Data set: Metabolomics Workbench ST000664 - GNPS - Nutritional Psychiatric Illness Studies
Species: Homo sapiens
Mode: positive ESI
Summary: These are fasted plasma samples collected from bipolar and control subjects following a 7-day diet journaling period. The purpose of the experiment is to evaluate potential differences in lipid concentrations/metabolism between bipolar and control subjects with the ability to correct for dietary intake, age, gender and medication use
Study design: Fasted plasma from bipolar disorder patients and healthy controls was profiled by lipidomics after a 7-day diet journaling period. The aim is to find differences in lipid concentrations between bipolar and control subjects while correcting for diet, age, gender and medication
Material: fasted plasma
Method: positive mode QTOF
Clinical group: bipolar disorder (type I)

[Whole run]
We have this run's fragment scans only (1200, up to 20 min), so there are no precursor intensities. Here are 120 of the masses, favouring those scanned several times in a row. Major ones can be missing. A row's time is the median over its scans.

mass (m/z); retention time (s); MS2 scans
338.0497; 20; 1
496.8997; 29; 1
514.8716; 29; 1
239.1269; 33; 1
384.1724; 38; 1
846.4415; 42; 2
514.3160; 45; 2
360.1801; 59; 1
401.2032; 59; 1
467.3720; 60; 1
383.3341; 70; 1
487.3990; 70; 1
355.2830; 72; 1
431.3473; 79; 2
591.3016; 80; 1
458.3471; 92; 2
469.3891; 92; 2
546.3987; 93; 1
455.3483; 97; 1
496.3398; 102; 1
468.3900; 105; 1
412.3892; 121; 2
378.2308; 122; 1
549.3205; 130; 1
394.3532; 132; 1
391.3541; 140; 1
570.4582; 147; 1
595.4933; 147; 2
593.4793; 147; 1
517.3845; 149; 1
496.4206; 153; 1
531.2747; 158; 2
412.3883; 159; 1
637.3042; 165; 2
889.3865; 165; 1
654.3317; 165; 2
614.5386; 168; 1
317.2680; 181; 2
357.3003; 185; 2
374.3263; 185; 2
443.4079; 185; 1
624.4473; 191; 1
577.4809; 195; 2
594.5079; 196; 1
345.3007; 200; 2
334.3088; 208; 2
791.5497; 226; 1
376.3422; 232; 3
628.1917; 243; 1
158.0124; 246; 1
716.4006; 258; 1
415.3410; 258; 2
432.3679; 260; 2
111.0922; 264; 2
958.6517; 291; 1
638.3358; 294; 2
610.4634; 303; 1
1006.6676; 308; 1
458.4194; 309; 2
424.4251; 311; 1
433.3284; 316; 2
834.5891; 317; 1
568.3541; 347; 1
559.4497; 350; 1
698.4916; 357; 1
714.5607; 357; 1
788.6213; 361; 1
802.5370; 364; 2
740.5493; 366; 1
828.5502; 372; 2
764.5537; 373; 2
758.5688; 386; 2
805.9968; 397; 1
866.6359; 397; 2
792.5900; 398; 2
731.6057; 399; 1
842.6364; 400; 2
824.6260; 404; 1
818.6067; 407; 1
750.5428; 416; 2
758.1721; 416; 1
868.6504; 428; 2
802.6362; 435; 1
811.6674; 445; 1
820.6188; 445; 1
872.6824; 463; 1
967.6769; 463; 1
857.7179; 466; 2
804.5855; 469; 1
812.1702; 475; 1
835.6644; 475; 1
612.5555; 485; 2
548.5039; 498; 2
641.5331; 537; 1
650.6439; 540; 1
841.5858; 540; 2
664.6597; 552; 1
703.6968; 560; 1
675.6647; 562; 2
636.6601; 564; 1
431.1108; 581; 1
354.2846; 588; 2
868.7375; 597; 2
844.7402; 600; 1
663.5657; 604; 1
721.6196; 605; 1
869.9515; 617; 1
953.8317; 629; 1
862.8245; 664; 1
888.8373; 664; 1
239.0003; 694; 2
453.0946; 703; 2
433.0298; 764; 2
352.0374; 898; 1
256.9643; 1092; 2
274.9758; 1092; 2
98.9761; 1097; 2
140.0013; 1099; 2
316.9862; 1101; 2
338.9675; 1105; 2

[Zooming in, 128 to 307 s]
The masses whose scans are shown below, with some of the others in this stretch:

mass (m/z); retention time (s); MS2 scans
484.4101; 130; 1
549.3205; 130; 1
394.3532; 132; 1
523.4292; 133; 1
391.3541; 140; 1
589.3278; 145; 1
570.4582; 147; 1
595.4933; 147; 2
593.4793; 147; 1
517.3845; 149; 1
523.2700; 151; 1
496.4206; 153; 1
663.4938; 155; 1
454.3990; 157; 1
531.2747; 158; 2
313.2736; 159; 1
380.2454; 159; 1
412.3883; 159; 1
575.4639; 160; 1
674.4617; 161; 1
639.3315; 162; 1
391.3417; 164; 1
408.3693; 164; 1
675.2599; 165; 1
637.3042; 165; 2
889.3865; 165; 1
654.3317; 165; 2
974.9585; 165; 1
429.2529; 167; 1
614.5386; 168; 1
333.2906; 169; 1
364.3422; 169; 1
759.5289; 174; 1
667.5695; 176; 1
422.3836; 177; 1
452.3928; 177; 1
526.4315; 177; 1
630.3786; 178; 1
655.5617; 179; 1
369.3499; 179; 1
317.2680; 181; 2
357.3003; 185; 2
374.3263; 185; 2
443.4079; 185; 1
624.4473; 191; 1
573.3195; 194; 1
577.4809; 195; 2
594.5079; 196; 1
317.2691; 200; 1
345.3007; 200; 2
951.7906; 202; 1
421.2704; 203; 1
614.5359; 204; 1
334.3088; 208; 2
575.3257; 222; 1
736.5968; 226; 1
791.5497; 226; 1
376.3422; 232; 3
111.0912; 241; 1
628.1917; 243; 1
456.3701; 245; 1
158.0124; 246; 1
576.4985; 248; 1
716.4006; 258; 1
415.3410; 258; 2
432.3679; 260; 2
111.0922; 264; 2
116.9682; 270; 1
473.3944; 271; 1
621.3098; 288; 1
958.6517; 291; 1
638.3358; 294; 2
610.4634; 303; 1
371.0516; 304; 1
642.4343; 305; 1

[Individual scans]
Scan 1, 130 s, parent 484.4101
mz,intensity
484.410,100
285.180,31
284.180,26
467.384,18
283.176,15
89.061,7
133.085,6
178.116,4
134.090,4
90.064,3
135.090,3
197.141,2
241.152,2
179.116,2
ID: Precursor loses NH3 to 467.384. Fragments with one fitting formula: 89.061 C4H9O2+. Possible markers: 89.061 (polyethylene glycol unit). Formula: undetermined. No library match.

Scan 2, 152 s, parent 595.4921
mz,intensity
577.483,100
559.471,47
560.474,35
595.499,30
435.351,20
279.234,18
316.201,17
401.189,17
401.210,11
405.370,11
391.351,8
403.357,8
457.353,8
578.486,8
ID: C36H67O6+; most likely C36H66O6 as [M+H]+. No structure assigned. This scan alone may not settle the call.
Ranked candidates for C36H66O6 [M+H]+: 4% CCCCCCC(O)CC=CCCCCCCC(C(=O)O)C(=CCC(O)CCCCCC)CCCCCCCC(=O)O; 3% CCCCCCC(O)CC=CCCCCCCC(C(=O)O)C(=CCCCCCCCCO)CCCCCCCC(=O)O; 93% not listed
Fragment ions: 279.234 C18H31O2+; 403.357 C27H47O2+; 457.353 C26H49O6+; 559.471 C36H63O4+ loss of 2 H2O; 577.483 C36H65O5+ loss of H2O; 595.499 C36H67O6+ (precursor)

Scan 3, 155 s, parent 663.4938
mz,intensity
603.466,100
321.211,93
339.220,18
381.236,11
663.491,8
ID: Formula candidates: C38H67N2O7+, score 0.10. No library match.

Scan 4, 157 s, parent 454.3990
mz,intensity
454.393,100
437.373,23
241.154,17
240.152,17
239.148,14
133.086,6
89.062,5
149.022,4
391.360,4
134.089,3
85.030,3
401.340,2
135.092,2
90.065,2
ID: Precursor loses NH3 to 437.373. Fragments with one fitting formula: 85.030 C4H5O2+. Formula: undetermined. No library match.

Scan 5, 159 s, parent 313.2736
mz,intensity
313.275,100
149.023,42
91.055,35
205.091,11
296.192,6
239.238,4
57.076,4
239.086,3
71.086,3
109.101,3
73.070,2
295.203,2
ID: Composition C19H37O3+; not identified further.

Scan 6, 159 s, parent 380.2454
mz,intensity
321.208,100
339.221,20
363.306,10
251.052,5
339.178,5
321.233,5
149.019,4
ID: Formula candidates: C18H38NO5S+, score 0.12. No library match.

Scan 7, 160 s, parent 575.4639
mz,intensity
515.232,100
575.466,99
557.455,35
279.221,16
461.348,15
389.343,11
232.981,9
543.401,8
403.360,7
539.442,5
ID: Ion formula probably C36H63O5+. This scan alone may not settle the call.

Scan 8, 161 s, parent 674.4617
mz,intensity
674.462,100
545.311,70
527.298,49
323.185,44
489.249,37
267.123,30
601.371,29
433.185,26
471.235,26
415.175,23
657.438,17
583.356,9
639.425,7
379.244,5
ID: [M+NH4]+ of C39H60O8, probably CC(C)(C)c1cc(CCC(=O)OCC(CO)(CO)COC(=O)CCc2cc(C(C)(C)C)c(O)c(C(C)(C)C)c2)cc(C(C)(C)C)c1O.
Ranked candidates for C39H60O8 [M+NH4]+: 71% CC(C)(C)c1cc(CCC(=O)OCC(CO)(CO)COC(=O)CCc2cc(C(C)(C)C)c(O)c(C(C)(C)C)c2)cc(C(C)(C)C)c1O; 29% not listed
Fragment ions: 267.123 C14H19O5+; 323.185 C18H27O5+; 433.185 C23H29O8+; 489.249 C27H37O8+; 545.311 C31H45O8+; 601.371 C35H53O8+ loss of C4H11N; 639.425 C39H59O7+ loss of H2O + NH3; 657.438 C39H61O8+ loss of NH3; 674.462 C39H64NO8+ (precursor)

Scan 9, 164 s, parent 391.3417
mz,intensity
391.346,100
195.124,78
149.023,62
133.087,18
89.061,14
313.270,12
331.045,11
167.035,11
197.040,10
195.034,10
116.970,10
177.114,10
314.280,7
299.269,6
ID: Fragments with one fitting formula: 89.061 C4H9O2+. Possible markers: 89.061 (polyethylene glycol unit). Formula: undetermined. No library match.

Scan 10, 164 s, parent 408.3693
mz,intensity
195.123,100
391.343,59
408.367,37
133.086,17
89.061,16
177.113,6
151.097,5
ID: Tentatively 2-[2-[2-(2-tetradecoxyethoxy)ethoxy]ethoxy]ethanol, CCCCCCCCCCCCCCOCCOCCOCCOCCO or a related isomer (C22H46O5, [M+NH4]+).
Fragment ions: 151.097 C6H15O4+; 195.123 C8H19O5+; 391.343 C22H47O5+ loss of NH3; 408.367 C22H50NO5+ (precursor)

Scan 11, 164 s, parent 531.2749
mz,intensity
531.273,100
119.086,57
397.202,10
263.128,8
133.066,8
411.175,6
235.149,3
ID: Ion formula probably C33H39O6+. This ion alone may not settle the call.
Fragment ions: 119.086 C9H11+; 133.066 C9H9O+; 235.149 C18H19+; 263.128 C15H19O4+; 397.202 C24H29O5+; 531.273 C33H39O6+ (precursor)

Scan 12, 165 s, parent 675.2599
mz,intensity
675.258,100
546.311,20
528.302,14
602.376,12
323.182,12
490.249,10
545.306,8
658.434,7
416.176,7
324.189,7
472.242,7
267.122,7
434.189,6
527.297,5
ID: Ion formula probably C33H50KO8P2+. This ion alone may not settle the call.
Fragment ions: 267.122 C14H19O5+; 323.182 C25H23+; 675.258 C33H50KO8P2+ (precursor)

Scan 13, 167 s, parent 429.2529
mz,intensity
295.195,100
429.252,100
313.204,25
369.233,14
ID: Precursor loses C2H4O2 to 369.233. Formula candidates: C28H33N2O2+, score 0.40; C20H37N4O4S+, score 0.09. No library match.

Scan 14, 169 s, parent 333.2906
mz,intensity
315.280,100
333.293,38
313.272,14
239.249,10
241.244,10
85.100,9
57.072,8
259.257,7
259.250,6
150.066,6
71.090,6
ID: Precursor loses H2O to 315.280. Formula candidates: C21H37N2O+, score 0.87; C19H42O2P+, score 0.10. The first would be C21H36N2O as [M+H]+. If C21H37N2O+: peaks explained: 315.280 C21H35N2+, 239.249 C15H31N2+, 85.100 C6H13+. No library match.

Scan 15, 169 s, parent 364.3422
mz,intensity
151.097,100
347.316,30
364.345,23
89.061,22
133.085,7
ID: Likely 2-[2-(2-tetradecoxyethoxy)ethoxy]ethanol, CCCCCCCCCCCCCCOCCOCCOCCO or a close isomer (C20H42O4, [M+NH4]+).
Fragment ions: 151.097 C6H15O4+; 347.316 C20H43O4+ loss of NH3; 364.345 C20H46NO4+ (precursor)

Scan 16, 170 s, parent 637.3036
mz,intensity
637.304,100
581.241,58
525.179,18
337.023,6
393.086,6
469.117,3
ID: Ion formula probably C33H51O8P2+. This ion alone may not settle the call.
Fragment ions: 393.086 C15H23O8P2+; 469.117 C21H27O8P2+; 525.179 C25H35O8P2+; 581.241 C29H43O8P2+ loss of C4H8; 637.304 C33H51O8P2+ (precursor)

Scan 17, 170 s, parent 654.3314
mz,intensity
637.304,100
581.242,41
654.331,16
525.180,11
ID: Ion formula probably C33H54NO8P2+.
Ranked candidates for C33H50O8P2 [M+NH4]+: 38% CC(C)(C)c1ccc(OP2(=O)OCC3(CO2)COP(=O)(Oc2ccc(C(C)(C)C)cc2C(C)(C)C)OC3)c(C(C)(C)C)c1; 62% not listed
Fragment ions: 525.180 C25H35O8P2+; 581.242 C29H43O8P2+ loss of C4H11N; 637.304 C33H51O8P2+ loss of NH3; 654.331 C33H54NO8P2+ (precursor)

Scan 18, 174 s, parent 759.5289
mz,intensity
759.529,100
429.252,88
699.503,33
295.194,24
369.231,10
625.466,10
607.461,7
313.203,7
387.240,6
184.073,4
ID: A weak lead: PC 32:4;O, C40H72NO9P, [M+NH4]+. This scan alone may not settle the call.
Fragment ions: 184.073 C5H15NO4P+; 699.503 C38H72N2O7P+ loss of C2H4O2; 759.529 C40H76N2O9P+ (precursor)

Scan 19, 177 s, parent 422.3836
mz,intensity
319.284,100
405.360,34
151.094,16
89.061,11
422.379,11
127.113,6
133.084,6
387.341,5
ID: Precursor loses NH3 to 405.360. Fragments with one fitting formula: 89.061 C4H9O2+. Formula: undetermined. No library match.

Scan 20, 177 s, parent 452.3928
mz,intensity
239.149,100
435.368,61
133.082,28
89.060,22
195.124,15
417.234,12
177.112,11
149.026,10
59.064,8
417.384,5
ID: Precursor loses NH3 to 435.368. Fragments with one fitting formula: 89.060 C4H9O2+. Possible markers: 89.060 (polyethylene glycol unit). Formula: undetermined. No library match.

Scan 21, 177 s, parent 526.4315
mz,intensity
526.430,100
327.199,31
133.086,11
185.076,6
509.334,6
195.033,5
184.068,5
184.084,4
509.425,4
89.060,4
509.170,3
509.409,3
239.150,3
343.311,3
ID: C27H60NO8+; most likely C27H56O8 as [M+NH4]+. No structure assigned. This scan alone may not settle the call.
Ranked candidates for C27H56O8 [M+NH4]+: 7% CCCCCCCCCCCCCOCCOCCOCCOCCOCCOCCOCCO; 5% CCCCCCCCCCCC(C)OCCOCCOCCOCCOCCOCCOCCO (in silico); 88% not listed
Fragment ions: 239.150 C10H23O6+; 327.199 C14H31O8+; 509.409 C27H57O8+ loss of NH3; 526.430 C27H60NO8+ (precursor)

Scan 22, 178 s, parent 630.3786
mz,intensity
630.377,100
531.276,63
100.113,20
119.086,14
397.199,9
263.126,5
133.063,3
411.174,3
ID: Fragments with one fitting formula: 119.086 C9H11+, 100.113 C6H14N+. Formula: undetermined. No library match.

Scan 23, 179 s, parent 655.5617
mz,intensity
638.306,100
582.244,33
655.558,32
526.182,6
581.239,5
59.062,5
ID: Ion formula probably C38H75N2O6+. This ion alone may not settle the call. Some main peaks are unassigned, so the spectrum may be mixed.

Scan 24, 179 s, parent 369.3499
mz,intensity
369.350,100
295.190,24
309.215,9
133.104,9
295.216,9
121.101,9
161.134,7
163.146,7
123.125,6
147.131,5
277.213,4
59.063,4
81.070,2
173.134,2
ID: Composition C27H45+; not identified further. This scan alone may not settle the call.

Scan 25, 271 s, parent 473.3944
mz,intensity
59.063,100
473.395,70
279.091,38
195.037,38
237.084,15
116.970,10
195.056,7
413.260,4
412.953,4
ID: Ion formula probably C26H53N2O5+. This ion alone may not settle the call. Some main peaks are unassigned, so the spectrum may be mixed.

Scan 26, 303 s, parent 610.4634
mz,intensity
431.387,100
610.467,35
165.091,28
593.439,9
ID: Ion formula probably C35H64NO7+.
Ranked candidates for C35H60O7 [M+NH4]+: 35% Cc1c(C)c2c(c(C)c1OC1OC(CO)C(O)C(O)C1O)CCC(C)(CCCC(C)CCCC(C)CCCC(C)C)O2; 65% not listed
Fragment ions: 165.091 C10H13O2+; 431.387 C29H51O2+; 593.439 C35H61O7+ loss of NH3; 610.467 C35H64NO7+ (precursor)

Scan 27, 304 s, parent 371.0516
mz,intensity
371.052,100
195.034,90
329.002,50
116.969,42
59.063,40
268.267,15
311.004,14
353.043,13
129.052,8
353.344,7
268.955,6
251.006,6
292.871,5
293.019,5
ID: Likely metal adduct ion. This scan alone may not settle the call.

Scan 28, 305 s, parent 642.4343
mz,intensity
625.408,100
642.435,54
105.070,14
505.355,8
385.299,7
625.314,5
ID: Ion formula probably C38H60NO7+.
Ranked candidates for C38H56O7 [M+NH4]+: 10% CCCCCCCCCCCCCCCC(=O)OCC(O)C1OC(c2ccc(C)cc2)OC2COC(c3ccc(C)cc3)OC21 (in silico); 90% not listed
Fragment ions: 105.070 C8H9+; 505.355 C30H49O6+; 625.408 C38H57O7+ loss of NH3; 642.435 C38H60NO7+ (precursor)

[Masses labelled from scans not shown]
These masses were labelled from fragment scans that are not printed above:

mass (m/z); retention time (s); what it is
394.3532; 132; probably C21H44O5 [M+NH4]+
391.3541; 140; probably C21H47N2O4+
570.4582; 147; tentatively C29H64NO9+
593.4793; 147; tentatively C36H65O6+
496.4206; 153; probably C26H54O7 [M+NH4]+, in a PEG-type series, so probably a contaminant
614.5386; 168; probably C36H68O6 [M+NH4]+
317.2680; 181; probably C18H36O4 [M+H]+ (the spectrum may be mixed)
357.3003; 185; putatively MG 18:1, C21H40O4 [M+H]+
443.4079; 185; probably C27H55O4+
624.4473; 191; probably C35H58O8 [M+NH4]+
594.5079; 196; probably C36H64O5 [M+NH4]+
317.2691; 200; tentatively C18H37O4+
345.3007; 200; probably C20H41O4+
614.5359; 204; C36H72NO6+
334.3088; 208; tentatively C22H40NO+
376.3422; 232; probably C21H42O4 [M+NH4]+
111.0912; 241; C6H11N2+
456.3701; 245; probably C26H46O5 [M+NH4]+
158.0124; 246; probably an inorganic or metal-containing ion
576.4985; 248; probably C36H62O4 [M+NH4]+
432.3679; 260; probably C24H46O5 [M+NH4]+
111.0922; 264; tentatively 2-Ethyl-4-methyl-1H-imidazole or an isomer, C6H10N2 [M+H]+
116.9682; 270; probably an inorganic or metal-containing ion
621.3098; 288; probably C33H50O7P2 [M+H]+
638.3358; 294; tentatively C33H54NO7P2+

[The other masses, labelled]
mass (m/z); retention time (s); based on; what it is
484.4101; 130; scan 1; unassigned
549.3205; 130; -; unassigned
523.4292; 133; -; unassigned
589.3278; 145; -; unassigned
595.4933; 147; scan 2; probably C36H66O6 [M+H]+
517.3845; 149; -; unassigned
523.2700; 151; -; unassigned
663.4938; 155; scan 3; unassigned
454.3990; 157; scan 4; unassigned
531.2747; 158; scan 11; tentatively C33H39O6+
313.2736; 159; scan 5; probably C19H37O3+
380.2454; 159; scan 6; unassigned
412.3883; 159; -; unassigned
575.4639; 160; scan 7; tentatively C36H63O5+
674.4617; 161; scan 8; likely CC(C)(C)c1cc(CCC(=O)OCC(CO)(CO)COC(=O)CCc2cc(C(C)(C)C)c(O)c(C(C)(C)C)c2)cc(C(C)(C)C)c1O, C39H60O8 [M+NH4]+, usually a lab contaminant
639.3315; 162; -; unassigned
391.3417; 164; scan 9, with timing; probably [M+H]+ of the molecule that gives 408.3693 (C22H46O5), usually a lab contaminant
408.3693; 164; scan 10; tentatively 2-[2-[2-(2-tetradecoxyethoxy)ethoxy]ethoxy]ethanol or an isomer, C22H46O5 [M+NH4]+, usually a lab contaminant
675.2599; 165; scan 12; tentatively C33H50KO8P2+
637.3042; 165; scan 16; tentatively C33H51O8P2+
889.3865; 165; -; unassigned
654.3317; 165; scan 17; tentatively C33H54NO8P2+
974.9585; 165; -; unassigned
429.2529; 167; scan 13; unassigned
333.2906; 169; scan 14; unassigned
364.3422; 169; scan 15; likely 2-[2-(2-tetradecoxyethoxy)ethoxy]ethanol or an isomer, C20H42O4 [M+NH4]+, usually a lab contaminant
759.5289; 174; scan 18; tentatively PC 32:4;O, C40H72NO9P [M+NH4]+
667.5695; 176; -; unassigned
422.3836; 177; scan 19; unassigned
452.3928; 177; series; likely a PEG-type polymer or detergent, one of a series with steps of C2H4O
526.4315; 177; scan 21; probably C27H56O8 [M+NH4]+
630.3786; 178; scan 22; unassigned
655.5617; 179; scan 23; tentatively C38H75N2O6+ (the spectrum may be mixed)
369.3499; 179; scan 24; probably C27H45+
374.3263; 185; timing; probably [M+NH4]+ of the molecule that gives 357.3003 (putatively MG 18:1)
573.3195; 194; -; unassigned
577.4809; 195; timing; probably [M+H]+ of the molecule that gives 594.5079 (C36H64O5)
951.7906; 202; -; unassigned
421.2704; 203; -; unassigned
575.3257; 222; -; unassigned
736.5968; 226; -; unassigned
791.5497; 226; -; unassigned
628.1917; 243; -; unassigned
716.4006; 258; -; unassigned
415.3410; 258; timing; probably [M+H]+ of the molecule that gives 432.3679 (C24H46O5)
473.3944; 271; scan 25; tentatively C26H53N2O5+ (the spectrum may be mixed)
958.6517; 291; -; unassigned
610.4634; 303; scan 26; tentatively C35H64NO7+
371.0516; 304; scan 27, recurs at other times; probably a metal adduct ion (perhaps background, or a peak's tail)
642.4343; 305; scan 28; tentatively C38H60NO7+

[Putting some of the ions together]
- At 164 s, 2 masses probably come from one molecule, tentatively 2-[2-[2-(2-tetradecoxyethoxy)ethoxy]ethoxy]ethanol or an isomer (C22H46O5), usually a lab contaminant: 408.3693 [M+NH4]+ and 391.3417 [M+H]+.
- At 185 s, 2 masses probably come from one molecule, putatively MG 18:1 (C21H40O4): 357.3003 [M+H]+ and 374.3263 [M+NH4]+.
- At 196 s, 2 masses probably come from one molecule, C36H64O5: 594.5079 [M+NH4]+ and 577.4809 [M+H]+.
- At 260 s, 2 masses probably come from one molecule, C24H46O5: 432.3679 [M+NH4]+ and 415.3410 [M+H]+.